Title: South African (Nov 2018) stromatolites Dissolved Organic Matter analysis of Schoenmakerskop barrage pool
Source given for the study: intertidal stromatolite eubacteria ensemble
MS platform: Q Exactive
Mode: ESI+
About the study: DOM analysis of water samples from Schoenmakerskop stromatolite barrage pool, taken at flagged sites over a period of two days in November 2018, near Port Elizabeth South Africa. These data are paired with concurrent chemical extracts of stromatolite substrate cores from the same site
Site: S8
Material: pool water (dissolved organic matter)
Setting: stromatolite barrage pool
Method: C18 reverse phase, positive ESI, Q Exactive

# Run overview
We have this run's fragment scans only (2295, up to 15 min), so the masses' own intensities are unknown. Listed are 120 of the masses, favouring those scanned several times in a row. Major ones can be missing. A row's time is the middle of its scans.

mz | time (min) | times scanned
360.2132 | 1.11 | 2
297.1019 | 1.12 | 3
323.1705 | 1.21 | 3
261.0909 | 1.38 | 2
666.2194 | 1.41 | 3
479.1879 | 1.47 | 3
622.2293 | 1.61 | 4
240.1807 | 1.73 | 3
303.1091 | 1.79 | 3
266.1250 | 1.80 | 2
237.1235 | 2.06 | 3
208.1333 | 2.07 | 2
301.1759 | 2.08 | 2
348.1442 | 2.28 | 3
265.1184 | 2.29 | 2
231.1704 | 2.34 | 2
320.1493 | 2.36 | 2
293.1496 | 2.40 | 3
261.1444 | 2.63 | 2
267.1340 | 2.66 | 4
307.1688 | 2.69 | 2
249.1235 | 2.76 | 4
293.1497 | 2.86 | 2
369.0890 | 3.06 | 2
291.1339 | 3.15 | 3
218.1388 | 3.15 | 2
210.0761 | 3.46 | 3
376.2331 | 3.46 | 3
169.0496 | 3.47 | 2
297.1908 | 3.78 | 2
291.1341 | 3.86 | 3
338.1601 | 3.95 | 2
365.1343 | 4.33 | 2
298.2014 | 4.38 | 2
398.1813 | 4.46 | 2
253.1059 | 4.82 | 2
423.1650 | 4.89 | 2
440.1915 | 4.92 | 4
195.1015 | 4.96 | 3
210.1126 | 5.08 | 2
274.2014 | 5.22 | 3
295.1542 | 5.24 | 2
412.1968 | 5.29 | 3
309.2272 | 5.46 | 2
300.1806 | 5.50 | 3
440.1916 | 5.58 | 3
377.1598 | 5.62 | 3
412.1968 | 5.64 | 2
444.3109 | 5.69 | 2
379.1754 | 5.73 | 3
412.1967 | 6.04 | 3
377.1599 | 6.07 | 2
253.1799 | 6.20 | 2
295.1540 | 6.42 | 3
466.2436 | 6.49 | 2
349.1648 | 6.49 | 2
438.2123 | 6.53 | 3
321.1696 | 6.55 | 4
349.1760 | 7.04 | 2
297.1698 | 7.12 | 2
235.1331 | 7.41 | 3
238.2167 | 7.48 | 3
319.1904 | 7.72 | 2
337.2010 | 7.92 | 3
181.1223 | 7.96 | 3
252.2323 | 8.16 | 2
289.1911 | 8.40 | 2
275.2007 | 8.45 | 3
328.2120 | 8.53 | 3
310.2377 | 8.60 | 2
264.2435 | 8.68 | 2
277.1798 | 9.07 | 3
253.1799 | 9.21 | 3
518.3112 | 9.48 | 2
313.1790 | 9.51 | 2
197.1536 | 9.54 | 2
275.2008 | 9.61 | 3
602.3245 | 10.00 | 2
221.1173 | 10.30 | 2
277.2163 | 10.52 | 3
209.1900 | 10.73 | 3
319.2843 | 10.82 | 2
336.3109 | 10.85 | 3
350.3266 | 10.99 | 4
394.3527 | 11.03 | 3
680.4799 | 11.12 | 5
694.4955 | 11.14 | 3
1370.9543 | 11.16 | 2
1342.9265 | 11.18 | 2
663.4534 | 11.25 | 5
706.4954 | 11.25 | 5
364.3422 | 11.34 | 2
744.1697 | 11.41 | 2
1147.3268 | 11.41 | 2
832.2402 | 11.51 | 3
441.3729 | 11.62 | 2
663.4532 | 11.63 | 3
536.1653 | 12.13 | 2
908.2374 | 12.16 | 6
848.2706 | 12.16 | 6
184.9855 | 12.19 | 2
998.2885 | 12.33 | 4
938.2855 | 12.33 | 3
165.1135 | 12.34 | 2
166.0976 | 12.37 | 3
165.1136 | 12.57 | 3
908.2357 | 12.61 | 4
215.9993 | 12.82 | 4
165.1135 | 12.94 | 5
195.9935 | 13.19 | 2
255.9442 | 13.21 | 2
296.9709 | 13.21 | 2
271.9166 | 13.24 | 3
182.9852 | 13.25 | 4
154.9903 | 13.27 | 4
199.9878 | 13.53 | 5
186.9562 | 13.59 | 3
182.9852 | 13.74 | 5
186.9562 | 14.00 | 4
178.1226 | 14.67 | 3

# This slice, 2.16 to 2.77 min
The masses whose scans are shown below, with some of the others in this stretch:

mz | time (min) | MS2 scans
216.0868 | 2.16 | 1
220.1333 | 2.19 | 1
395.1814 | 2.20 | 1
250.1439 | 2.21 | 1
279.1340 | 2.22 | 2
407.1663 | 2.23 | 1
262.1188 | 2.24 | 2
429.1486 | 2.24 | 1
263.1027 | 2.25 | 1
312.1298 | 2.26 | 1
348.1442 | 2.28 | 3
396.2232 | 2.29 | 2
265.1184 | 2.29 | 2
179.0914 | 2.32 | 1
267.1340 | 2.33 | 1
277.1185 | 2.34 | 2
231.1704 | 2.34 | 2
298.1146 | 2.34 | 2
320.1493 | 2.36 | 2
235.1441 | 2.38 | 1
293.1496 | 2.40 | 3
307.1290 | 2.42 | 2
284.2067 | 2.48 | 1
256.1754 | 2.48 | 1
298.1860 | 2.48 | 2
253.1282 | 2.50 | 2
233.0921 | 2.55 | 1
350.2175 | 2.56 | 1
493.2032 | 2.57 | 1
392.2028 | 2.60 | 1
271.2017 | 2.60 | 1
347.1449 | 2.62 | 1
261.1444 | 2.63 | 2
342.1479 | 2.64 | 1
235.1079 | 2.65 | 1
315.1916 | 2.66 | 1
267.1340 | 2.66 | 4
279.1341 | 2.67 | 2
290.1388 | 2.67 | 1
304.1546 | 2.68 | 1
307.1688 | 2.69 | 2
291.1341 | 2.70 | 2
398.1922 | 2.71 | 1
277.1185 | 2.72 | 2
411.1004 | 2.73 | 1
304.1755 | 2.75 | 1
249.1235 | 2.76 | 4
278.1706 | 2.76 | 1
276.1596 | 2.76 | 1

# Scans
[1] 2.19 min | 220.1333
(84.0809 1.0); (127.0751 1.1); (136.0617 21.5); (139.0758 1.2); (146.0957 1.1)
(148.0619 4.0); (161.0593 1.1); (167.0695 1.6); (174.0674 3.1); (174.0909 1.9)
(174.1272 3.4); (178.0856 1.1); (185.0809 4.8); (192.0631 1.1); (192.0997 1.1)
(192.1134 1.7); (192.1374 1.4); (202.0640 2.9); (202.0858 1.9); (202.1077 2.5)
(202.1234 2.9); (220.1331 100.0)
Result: Best ion formula, uncertain: C13H18NO2+.

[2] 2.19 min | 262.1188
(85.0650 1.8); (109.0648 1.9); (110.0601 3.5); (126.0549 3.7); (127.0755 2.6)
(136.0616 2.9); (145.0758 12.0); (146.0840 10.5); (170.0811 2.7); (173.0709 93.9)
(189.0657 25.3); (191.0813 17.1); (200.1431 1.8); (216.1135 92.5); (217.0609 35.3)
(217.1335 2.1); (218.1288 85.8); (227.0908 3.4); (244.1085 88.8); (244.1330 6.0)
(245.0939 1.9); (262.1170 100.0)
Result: Ion C13H16N3O3+, likely [M+H]+ of C13H15N3O3; structure open. Confidence 0.80.
Peaks: 145.0758 C9H9N2+ | 146.0840 C9H10N2+• | 173.0709 C10H9N2O+ loss of C3H7NO2 | 189.0657 C10H9N2O2+ loss of C3H7NO | 191.0813 C10H11N2O2+ loss of C3H5NO | 216.1135 C12H14N3O+ loss of CH2O2 | 217.0609 C11H9N2O3+ loss of C2H7N | 218.1288 C12H16N3O+ loss of CO2 | 244.1085 C13H14N3O2+ loss of H2O | 262.1170 C13H16N3O3+ (precursor)

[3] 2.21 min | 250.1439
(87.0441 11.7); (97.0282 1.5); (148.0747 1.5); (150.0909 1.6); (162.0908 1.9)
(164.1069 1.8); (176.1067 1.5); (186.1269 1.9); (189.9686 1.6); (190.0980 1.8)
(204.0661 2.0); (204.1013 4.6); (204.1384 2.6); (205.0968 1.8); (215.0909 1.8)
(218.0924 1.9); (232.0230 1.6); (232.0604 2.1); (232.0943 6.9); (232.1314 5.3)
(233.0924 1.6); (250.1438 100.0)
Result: Ion formula C14H20NO3+; adduct and structure open. Confidence 0.98.
Peaks: 87.0441 C4H7O2+ | 97.0282 C5H5O2+ | 148.0747 C9H10NO+ | 150.0909 C9H12NO+ | 162.0908 C10H12NO+ loss of C4H8O2 | 164.1069 C10H14NO+ loss of C4H6O2 | 176.1067 C11H14NO+ loss of C3H6O2 | 186.1269 C13H16N+ loss of CH2O2 + H2O | 190.0980 C12H14O2+• | 204.1013 C12H14NO2+ loss of C2H6O | 204.1384 C13H18NO+ loss of CH2O2 | 250.1438 C14H20NO3+ (precursor)

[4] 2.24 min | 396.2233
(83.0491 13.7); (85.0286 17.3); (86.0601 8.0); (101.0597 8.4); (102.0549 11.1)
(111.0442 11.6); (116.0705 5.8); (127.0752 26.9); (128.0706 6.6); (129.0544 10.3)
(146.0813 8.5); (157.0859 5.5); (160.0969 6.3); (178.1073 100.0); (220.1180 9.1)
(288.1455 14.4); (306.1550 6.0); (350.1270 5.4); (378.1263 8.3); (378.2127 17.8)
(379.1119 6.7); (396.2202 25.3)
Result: Formula only (level 4): ion C17H34NO9+; adduct uncertain.
Peaks: 83.0491 C5H7O+ | 85.0286 C4H5O2+ | 86.0601 C4H8NO+ | 101.0597 C5H9O2+ | 102.0549 C4H8NO2+ | 111.0442 C6H7O2+ | 116.0705 C5H10NO2+ | 127.0752 C7H11O2+ | 128.0706 C6H10NO2+ | 129.0544 C6H9O3+ | 146.0813 C6H12NO3+ | 157.0859 C8H13O3+ | 160.0969 C7H14NO3+ | 178.1073 C7H16NO4+ | 220.1180 C9H18NO5+ | 306.1550 C13H24NO7+ loss of C4H10O2 | 378.2127 C17H32NO8+ loss of H2O | 396.2202 C17H34NO9+ (precursor)

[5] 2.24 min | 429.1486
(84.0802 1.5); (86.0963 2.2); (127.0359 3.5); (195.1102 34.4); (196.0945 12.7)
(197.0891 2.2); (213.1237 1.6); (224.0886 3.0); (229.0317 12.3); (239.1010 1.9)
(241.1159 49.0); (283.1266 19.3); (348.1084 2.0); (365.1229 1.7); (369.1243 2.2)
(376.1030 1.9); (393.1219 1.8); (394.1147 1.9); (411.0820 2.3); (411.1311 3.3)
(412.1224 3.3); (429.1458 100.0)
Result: Ion C16H26N2NaO10+, likely [M+Na]+ of C16H26N2O10; structure open. This ion alone may not settle the call. Confidence 0.74.
Peaks: 86.0963 C5H12N+ | 127.0359 C4H8NaO3+ | 195.1102 C8H16N2NaO2+ | 196.0945 C8H15NNaO3+ | 197.0891 C7H14N2NaO3+ | 224.0886 C9H15NNaO4+ | 229.0317 C7H10NaO7+ | 241.1159 C9H18N2NaO4+ | 283.1266 C11H20N2NaO5+ | 412.1224 C16H23NNaO10+ loss of NH3 | 429.1458 C16H26N2NaO10+ (precursor)

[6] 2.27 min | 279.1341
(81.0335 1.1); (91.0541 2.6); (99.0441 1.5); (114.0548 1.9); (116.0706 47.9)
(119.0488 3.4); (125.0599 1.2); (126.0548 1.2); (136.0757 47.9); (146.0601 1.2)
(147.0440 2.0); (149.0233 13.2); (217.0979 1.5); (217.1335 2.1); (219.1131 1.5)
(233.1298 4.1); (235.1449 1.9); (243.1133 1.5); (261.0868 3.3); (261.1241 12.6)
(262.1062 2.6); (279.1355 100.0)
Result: C14H18N2O4, [M+H]+: tyrosyl-proline or an isomer (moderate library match). NC(Cc1ccc(O)cc1)C(=O)N1CCCC1C(=O)O. Compound class: Organic acids and derivatives / Carboxylic acids and derivatives.
Peaks: 91.0541 C7H7+ | 114.0548 C5H8NO2+ | 116.0706 C5H10NO2+ | 119.0488 C8H7O+ | 136.0757 C8H10NO+ | 147.0440 C9H7O2+ | 149.0233 C8H5O3+ | 279.1355 C14H19N2O4+ (precursor)

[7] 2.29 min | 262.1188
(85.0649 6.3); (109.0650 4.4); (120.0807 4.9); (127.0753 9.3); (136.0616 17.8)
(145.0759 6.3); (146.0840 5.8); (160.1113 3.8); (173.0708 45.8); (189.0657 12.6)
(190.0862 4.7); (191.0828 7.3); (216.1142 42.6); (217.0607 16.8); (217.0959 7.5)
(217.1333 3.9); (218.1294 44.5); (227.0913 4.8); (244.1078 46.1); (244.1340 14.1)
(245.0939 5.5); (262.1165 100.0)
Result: Ion C13H16N3O3+, likely [M+H]+ of C13H15N3O3; structure open. Confidence 0.79.
Peaks: 85.0649 C5H9O+ | 109.0650 C7H9O+ | 120.0807 C8H10N+ | 127.0753 C7H11O2+ | 145.0759 C9H9N2+ | 146.0840 C9H10N2+• | 160.1113 C11H14N+ | 173.0708 C10H9N2O+ loss of C3H7NO2 | 189.0657 C10H9N2O2+ loss of C3H7NO | 190.0862 C11H12NO2+ loss of C2H4N2O | 217.0607 C11H9N2O3+ loss of C2H7N | 218.1294 C12H16N3O+ loss of CO2 | 244.1078 C13H14N3O2+ loss of H2O | 262.1165 C13H16N3O3+ (precursor)

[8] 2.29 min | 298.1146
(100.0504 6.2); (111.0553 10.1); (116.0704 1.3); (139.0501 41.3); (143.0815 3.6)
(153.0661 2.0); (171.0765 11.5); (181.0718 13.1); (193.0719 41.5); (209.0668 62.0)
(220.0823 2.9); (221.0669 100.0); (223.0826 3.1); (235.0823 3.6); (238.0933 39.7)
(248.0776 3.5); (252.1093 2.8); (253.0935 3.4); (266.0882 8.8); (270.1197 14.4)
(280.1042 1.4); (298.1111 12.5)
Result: Ion formula C11H16N5O5+; adduct and structure open. Confidence 1.00.
Peaks: 100.0504 C3H6N3O+ | 111.0553 C5H7N2O+ | 139.0501 C6H7N2O2+ | 171.0765 C7H11N2O3+ | 181.0718 C7H9N4O2+ | 193.0719 C8H9N4O2+ | 209.0668 C8H9N4O3+ loss of C3H7NO2 | 221.0669 C9H9N4O3+ loss of C2H7NO2 | 238.0933 C9H12N5O3+ loss of C2H4O2 | 266.0882 C10H12N5O4+ loss of CH4O | 270.1197 C10H16N5O4+ loss of CO | 298.1111 C11H16N5O5+ (precursor)

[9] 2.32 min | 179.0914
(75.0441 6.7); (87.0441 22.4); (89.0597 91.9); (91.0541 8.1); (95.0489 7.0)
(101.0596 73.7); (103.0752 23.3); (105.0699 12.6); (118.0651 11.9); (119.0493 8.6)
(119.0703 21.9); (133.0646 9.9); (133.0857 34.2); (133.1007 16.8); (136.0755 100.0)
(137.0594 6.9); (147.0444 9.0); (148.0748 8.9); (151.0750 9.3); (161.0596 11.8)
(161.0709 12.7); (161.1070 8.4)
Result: Ion C7H15O5+, likely [M+H]+ of C7H14O5; structure open. Confidence 0.91.
Candidates for C7H14O5 [M+H]+, with the chance of each: beta-Digitalopyranose, COC1C(O)C(C)OC(O)C1O: 7% | 1,3-bis(methoxymethoxy)propan-2-one, COCOCC(=O)COCOC: 5% | other: 88%
Peaks: 75.0441 C3H7O2+ | 87.0441 C4H7O2+ loss of C3H8O3 | 89.0597 C4H9O2+ loss of C3H6O3 | 95.0489 C6H7O+ | 101.0596 C5H9O2+ loss of C2H6O3 | 103.0752 C5H11O2+ loss of C2H4O3 | 119.0703 C5H11O3+ loss of C2H4O2

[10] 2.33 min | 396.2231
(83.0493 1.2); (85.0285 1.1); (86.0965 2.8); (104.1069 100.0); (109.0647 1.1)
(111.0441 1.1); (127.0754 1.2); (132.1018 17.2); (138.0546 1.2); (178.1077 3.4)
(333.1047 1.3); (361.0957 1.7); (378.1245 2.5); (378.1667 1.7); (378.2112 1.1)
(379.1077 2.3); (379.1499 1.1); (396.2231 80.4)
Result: Level 4: C17H34NO9+.
Peaks: 104.1069 C5H14NO+ | 132.1018 C6H14NO2+ | 396.2231 C17H34NO9+ (precursor)

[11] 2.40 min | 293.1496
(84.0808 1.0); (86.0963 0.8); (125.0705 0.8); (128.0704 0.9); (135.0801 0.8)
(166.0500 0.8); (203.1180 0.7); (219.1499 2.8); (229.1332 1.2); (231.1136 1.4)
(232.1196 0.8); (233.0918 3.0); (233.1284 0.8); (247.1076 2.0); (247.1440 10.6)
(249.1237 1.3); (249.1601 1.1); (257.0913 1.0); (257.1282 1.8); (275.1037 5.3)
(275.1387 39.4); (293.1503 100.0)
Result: Ion formula C15H21N2O4+; adduct and structure open. Confidence 0.99.
Peaks: 219.1499 C13H19N2O+ loss of C2H2O3 | 233.0918 C12H13N2O3+ loss of C3H8O | 247.1076 C13H15N2O3+ loss of C2H6O | 247.1440 C14H19N2O2+ loss of CH2O2 | 257.1282 C15H17N2O2+ loss of 2 H2O | 275.1387 C15H19N2O3+ loss of H2O | 293.1503 C15H21N2O4+ (precursor)

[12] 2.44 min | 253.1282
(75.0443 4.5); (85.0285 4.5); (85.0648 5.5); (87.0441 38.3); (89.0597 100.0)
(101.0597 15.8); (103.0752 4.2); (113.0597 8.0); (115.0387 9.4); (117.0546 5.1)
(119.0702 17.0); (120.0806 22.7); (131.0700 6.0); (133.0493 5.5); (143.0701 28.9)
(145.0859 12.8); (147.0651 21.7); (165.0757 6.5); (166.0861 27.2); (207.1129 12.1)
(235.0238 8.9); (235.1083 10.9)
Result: Low-mass fragments fit 165.0757 C6H13O5+, 147.0651 C6H11O4+, 145.0859 C7H13O3+, 131.0700 C6H11O3+, 120.0806 C8H10N+, 119.0702 C5H11O3+, 117.0546 C5H9O3+, 101.0597 C5H9O2+, 89.0597 C4H9O2+, 87.0441 C4H7O2+, 85.0648 C5H9O+. Often a marker: 120.0806 (phenylalanine immonium), 89.0597 (polyethylene glycol unit); isomers are possible. Tentative formulas, best first: C10H21O7+, score 0.36. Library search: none.

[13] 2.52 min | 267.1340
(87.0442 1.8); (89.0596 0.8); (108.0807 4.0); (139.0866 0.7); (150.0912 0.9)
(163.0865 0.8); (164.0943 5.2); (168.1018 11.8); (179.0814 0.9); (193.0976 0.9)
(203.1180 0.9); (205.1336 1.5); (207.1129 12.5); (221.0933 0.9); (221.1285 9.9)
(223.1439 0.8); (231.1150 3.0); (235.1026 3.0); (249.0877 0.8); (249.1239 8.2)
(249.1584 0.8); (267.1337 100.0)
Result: Ion C13H19N2O4+, likely [M+H]+ of C13H18N2O4; structure open. Confidence 0.76.
Peaks: 87.0442 C4H7O2+ | 89.0596 C4H9O2+ | 108.0807 C7H10N+ | 139.0866 C7H11N2O+ | 150.0912 C9H12NO+ | 163.0865 C9H11N2O+ | 164.0943 C9H12N2O+• | 168.1018 C9H14NO2+ loss of C4H5NO2 | 179.0814 C9H11N2O2+ loss of C4H8O2 | 193.0976 C10H13N2O2+ loss of C3H6O2 | 203.1180 C12H15N2O+ loss of CH2O2 + H2O | 205.1336 C12H17N2O+ loss of CH2O3 | 207.1129 C11H15N2O2+ loss of C2H4O2 | 221.1285 C12H17N2O2+ loss of CH2O2 | 223.1439 C12H19N2O2+ loss of CO2 | 249.1239 C13H17N2O3+ loss of H2O | 267.1337 C13H19N2O4+ (precursor)

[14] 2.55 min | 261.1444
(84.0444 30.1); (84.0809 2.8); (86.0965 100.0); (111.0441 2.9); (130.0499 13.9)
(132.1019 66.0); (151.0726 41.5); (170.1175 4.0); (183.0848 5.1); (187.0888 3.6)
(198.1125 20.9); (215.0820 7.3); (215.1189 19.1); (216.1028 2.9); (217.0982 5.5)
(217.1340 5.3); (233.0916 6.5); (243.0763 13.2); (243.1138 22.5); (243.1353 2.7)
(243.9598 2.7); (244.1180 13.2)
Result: Ion C11H21N2O5+, likely [M+H]+ of C11H20N2O5; structure open. Confidence 0.97. Likely class: Carboxylic acids and derivatives.
Peaks: 84.0444 C4H6NO+ | 86.0965 C5H12N+ | 130.0499 C5H8NO3+ | 132.1019 C6H14NO2+ | 198.1125 C10H16NO3+ loss of CH5NO2 | 244.1180 C11H18NO5+ loss of NH3

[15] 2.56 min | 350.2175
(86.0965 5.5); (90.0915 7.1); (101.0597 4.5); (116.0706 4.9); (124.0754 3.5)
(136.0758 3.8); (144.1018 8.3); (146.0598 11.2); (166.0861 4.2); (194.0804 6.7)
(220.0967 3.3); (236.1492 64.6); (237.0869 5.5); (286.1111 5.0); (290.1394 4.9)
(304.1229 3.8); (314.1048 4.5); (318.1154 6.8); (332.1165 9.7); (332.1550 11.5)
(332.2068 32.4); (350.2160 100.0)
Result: Best ion formula, uncertain: C16H32NO7+. Confidence 0.58.
Peaks: 86.0965 C5H12N+ | 90.0915 C4H12NO+ | 101.0597 C5H9O2+ | 116.0706 C5H10NO2+ | 124.0754 C7H10NO+ | 136.0758 C8H10NO+ | 144.1018 C7H14NO2+ | 146.0598 C9H8NO+ | 166.0861 C9H12NO2+ | 236.1492 C10H22NO5+ | 332.2068 C16H30NO6+ loss of H2O | 350.2160 C16H32NO7+ (precursor)

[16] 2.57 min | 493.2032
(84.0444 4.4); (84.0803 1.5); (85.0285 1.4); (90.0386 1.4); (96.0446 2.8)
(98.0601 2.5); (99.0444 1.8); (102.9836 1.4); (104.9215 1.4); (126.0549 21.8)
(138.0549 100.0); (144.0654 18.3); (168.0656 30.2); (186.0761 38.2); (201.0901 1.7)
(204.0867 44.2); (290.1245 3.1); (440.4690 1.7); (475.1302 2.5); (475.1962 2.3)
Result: Ion C20H33N2O12+, likely [M+H]+ of C20H32N2O12; structure open. Confidence 0.93. Likely class: Organooxygen compounds.
Peaks: 84.0444 C4H6NO+ | 126.0549 C6H8NO2+ | 138.0549 C7H8NO2+ | 144.0654 C6H10NO3+ | 168.0656 C8H10NO3+ | 186.0761 C8H12NO4+ | 204.0867 C8H14NO5+

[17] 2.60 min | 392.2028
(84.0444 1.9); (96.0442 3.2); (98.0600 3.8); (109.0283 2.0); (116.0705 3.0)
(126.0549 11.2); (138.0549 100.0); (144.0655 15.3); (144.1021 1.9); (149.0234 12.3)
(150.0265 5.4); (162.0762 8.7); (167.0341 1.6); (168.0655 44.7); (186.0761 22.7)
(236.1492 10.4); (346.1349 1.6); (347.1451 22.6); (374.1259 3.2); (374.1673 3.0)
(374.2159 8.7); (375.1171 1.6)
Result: Precursor loses C2H7N to 347.1451. Low-mass fragments fit 168.0655 C8H10NO3+, 162.0762 C6H12NO4+, 144.0655 C6H10NO3+, 138.0549 C7H8NO2+, 126.0549 C6H8NO2+. No confident formula. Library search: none.

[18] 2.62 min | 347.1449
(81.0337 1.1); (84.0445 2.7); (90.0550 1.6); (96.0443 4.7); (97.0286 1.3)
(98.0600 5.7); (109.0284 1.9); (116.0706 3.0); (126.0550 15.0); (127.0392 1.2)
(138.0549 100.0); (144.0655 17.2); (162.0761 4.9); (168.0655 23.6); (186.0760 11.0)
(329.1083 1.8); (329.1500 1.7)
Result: Ion formula C14H23N2O8+; adduct and structure open. Confidence 0.99. Likely class: Organooxygen compounds.
Peaks: 96.0443 C5H6NO+ | 98.0600 C5H8NO+ | 126.0550 C6H8NO2+ | 138.0549 C7H8NO2+ | 144.0655 C6H10NO3+ | 162.0761 C6H12NO4+ | 168.0655 C8H10NO3+ | 186.0760 C8H12NO4+

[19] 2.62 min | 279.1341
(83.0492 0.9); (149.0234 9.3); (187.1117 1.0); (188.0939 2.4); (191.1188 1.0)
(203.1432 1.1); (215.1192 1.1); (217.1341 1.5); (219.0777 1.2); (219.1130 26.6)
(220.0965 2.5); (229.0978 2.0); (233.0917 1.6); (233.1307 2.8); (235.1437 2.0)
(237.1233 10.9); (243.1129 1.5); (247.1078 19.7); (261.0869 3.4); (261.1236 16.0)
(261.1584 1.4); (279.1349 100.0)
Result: Ion C14H19N2O4+, likely [M+H]+ of C14H18N2O4; structure open. Confidence 0.74.
Peaks: 149.0234 C8H5O3+ | 217.1341 C13H17N2O+ loss of CH2O3 | 219.1130 C12H15N2O2+ loss of C2H4O2 | 220.0965 C12H14NO3+ loss of C2H5NO | 229.0978 C13H13N2O2+ | 233.0917 C12H13N2O3+ loss of C2H6O | 235.1437 C13H19N2O2+ loss of CO2 | 237.1233 C12H17N2O3+ loss of C2H2O | 243.1129 C14H15N2O2+ loss of 2 H2O | 247.1078 C13H15N2O3+ loss of CH4O | 261.1236 C14H17N2O3+ loss of H2O | 279.1349 C14H19N2O4+ (precursor)

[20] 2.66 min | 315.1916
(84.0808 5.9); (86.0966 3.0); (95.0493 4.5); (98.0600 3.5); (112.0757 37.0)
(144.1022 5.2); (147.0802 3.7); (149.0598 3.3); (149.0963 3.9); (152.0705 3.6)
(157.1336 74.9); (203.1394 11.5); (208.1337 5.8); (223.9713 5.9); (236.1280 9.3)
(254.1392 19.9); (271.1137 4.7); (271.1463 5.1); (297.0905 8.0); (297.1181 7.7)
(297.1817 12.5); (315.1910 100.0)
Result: Best ion formula, uncertain: C15H27N2O5+. Confidence 0.89.
Peaks: 84.0808 C5H10N+ | 86.0966 C5H12N+ | 95.0493 C6H7O+ | 98.0600 C5H8NO+ | 112.0757 C6H10NO+ | 144.1022 C7H14NO2+ | 147.0802 C10H11O+ | 149.0598 C9H9O2+ | 149.0963 C10H13O+ | 152.0705 C8H10NO2+ | 157.1336 C8H17N2O+ | 203.1394 C9H19N2O3+ | 208.1337 C12H18NO2+ | 236.1280 C13H18NO3+ | 254.1392 C13H20NO4+ loss of C2H7NO | 297.1817 C15H25N2O4+ loss of H2O | 315.1910 C15H27N2O5+ (precursor)

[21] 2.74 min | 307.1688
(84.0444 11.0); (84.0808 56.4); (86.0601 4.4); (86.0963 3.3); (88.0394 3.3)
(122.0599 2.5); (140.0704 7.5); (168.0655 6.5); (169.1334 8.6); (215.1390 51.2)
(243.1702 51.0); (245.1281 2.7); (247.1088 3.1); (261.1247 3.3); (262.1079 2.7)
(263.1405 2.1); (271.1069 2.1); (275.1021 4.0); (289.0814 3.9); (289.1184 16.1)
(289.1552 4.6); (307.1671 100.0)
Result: Best formula C13H26N2O4S as [M+H]+; not identified further.
Peaks: 84.0444 C4H6NO+ | 84.0808 C5H10N+ | 86.0601 C4H8NO+ | 86.0963 C5H12N+ | 88.0394 C3H6NO2+ | 122.0599 C7H8NO+ | 140.0704 C7H10NO2+ | 168.0655 C8H10NO3+ | 169.1334 C9H17N2O+ | 215.1390 C10H19N2O3+ loss of C3H8OS | 243.1702 C12H23N2O3+ loss of CH4OS | 307.1671 C13H27N2O4S+ (precursor)

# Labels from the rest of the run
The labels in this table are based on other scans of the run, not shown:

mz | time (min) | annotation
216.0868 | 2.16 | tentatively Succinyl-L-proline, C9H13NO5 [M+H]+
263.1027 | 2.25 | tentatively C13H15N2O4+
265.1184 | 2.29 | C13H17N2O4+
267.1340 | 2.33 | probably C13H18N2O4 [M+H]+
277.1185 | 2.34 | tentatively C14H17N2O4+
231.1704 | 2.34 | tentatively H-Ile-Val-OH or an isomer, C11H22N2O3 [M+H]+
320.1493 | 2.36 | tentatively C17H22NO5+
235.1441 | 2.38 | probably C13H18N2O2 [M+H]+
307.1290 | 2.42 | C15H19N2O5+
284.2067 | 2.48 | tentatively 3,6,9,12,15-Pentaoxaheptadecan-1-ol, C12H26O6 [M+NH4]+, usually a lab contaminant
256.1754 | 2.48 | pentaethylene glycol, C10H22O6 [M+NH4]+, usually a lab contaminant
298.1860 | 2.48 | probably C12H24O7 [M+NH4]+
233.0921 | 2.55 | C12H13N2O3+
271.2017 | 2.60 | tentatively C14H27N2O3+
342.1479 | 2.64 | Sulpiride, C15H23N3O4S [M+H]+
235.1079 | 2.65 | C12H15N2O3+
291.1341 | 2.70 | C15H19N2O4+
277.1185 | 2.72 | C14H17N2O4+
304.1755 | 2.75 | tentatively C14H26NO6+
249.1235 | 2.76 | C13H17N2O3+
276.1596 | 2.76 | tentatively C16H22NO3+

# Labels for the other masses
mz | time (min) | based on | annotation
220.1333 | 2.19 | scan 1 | tentatively C13H18NO2+
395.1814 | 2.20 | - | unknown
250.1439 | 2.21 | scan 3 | C14H20NO3+
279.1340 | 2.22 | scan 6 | tentatively tyrosyl-proline or an isomer, C14H18N2O4 [M+H]+
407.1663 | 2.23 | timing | probably [M+H]+ of the molecule that gives 429.1486 (C16H26N2O10)
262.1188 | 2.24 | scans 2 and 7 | probably C13H15N3O3 [M+H]+
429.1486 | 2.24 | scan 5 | probably C16H26N2O10 [M+Na]+
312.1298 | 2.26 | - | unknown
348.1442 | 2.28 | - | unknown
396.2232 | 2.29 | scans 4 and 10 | C17H34NO9+
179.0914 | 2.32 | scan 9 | probably C7H14O5 [M+H]+
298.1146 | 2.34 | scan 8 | C11H16N5O5+
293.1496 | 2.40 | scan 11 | C15H21N2O4+
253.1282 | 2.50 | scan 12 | unknown
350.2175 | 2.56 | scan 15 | tentatively C16H32NO7+
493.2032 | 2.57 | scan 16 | probably C20H32N2O12 [M+H]+
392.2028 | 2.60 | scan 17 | unknown
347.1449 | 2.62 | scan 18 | C14H23N2O8+
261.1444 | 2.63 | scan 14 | probably C11H20N2O5 [M+H]+
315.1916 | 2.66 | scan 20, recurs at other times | tentatively C15H27N2O5+ (perhaps background, or a peak's tail)
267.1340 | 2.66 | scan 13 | probably C13H18N2O4 [M+H]+
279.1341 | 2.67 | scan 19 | probably C14H18N2O4 [M+H]+
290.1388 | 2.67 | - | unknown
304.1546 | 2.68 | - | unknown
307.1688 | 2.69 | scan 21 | probably C13H26N2O4S [M+H]+
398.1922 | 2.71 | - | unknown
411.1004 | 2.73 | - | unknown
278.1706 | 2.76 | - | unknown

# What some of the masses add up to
- At 2.24 min, 2 masses probably come from one molecule, C16H26N2O10: 429.1486 [M+Na]+ and 407.1663 [M+H]+.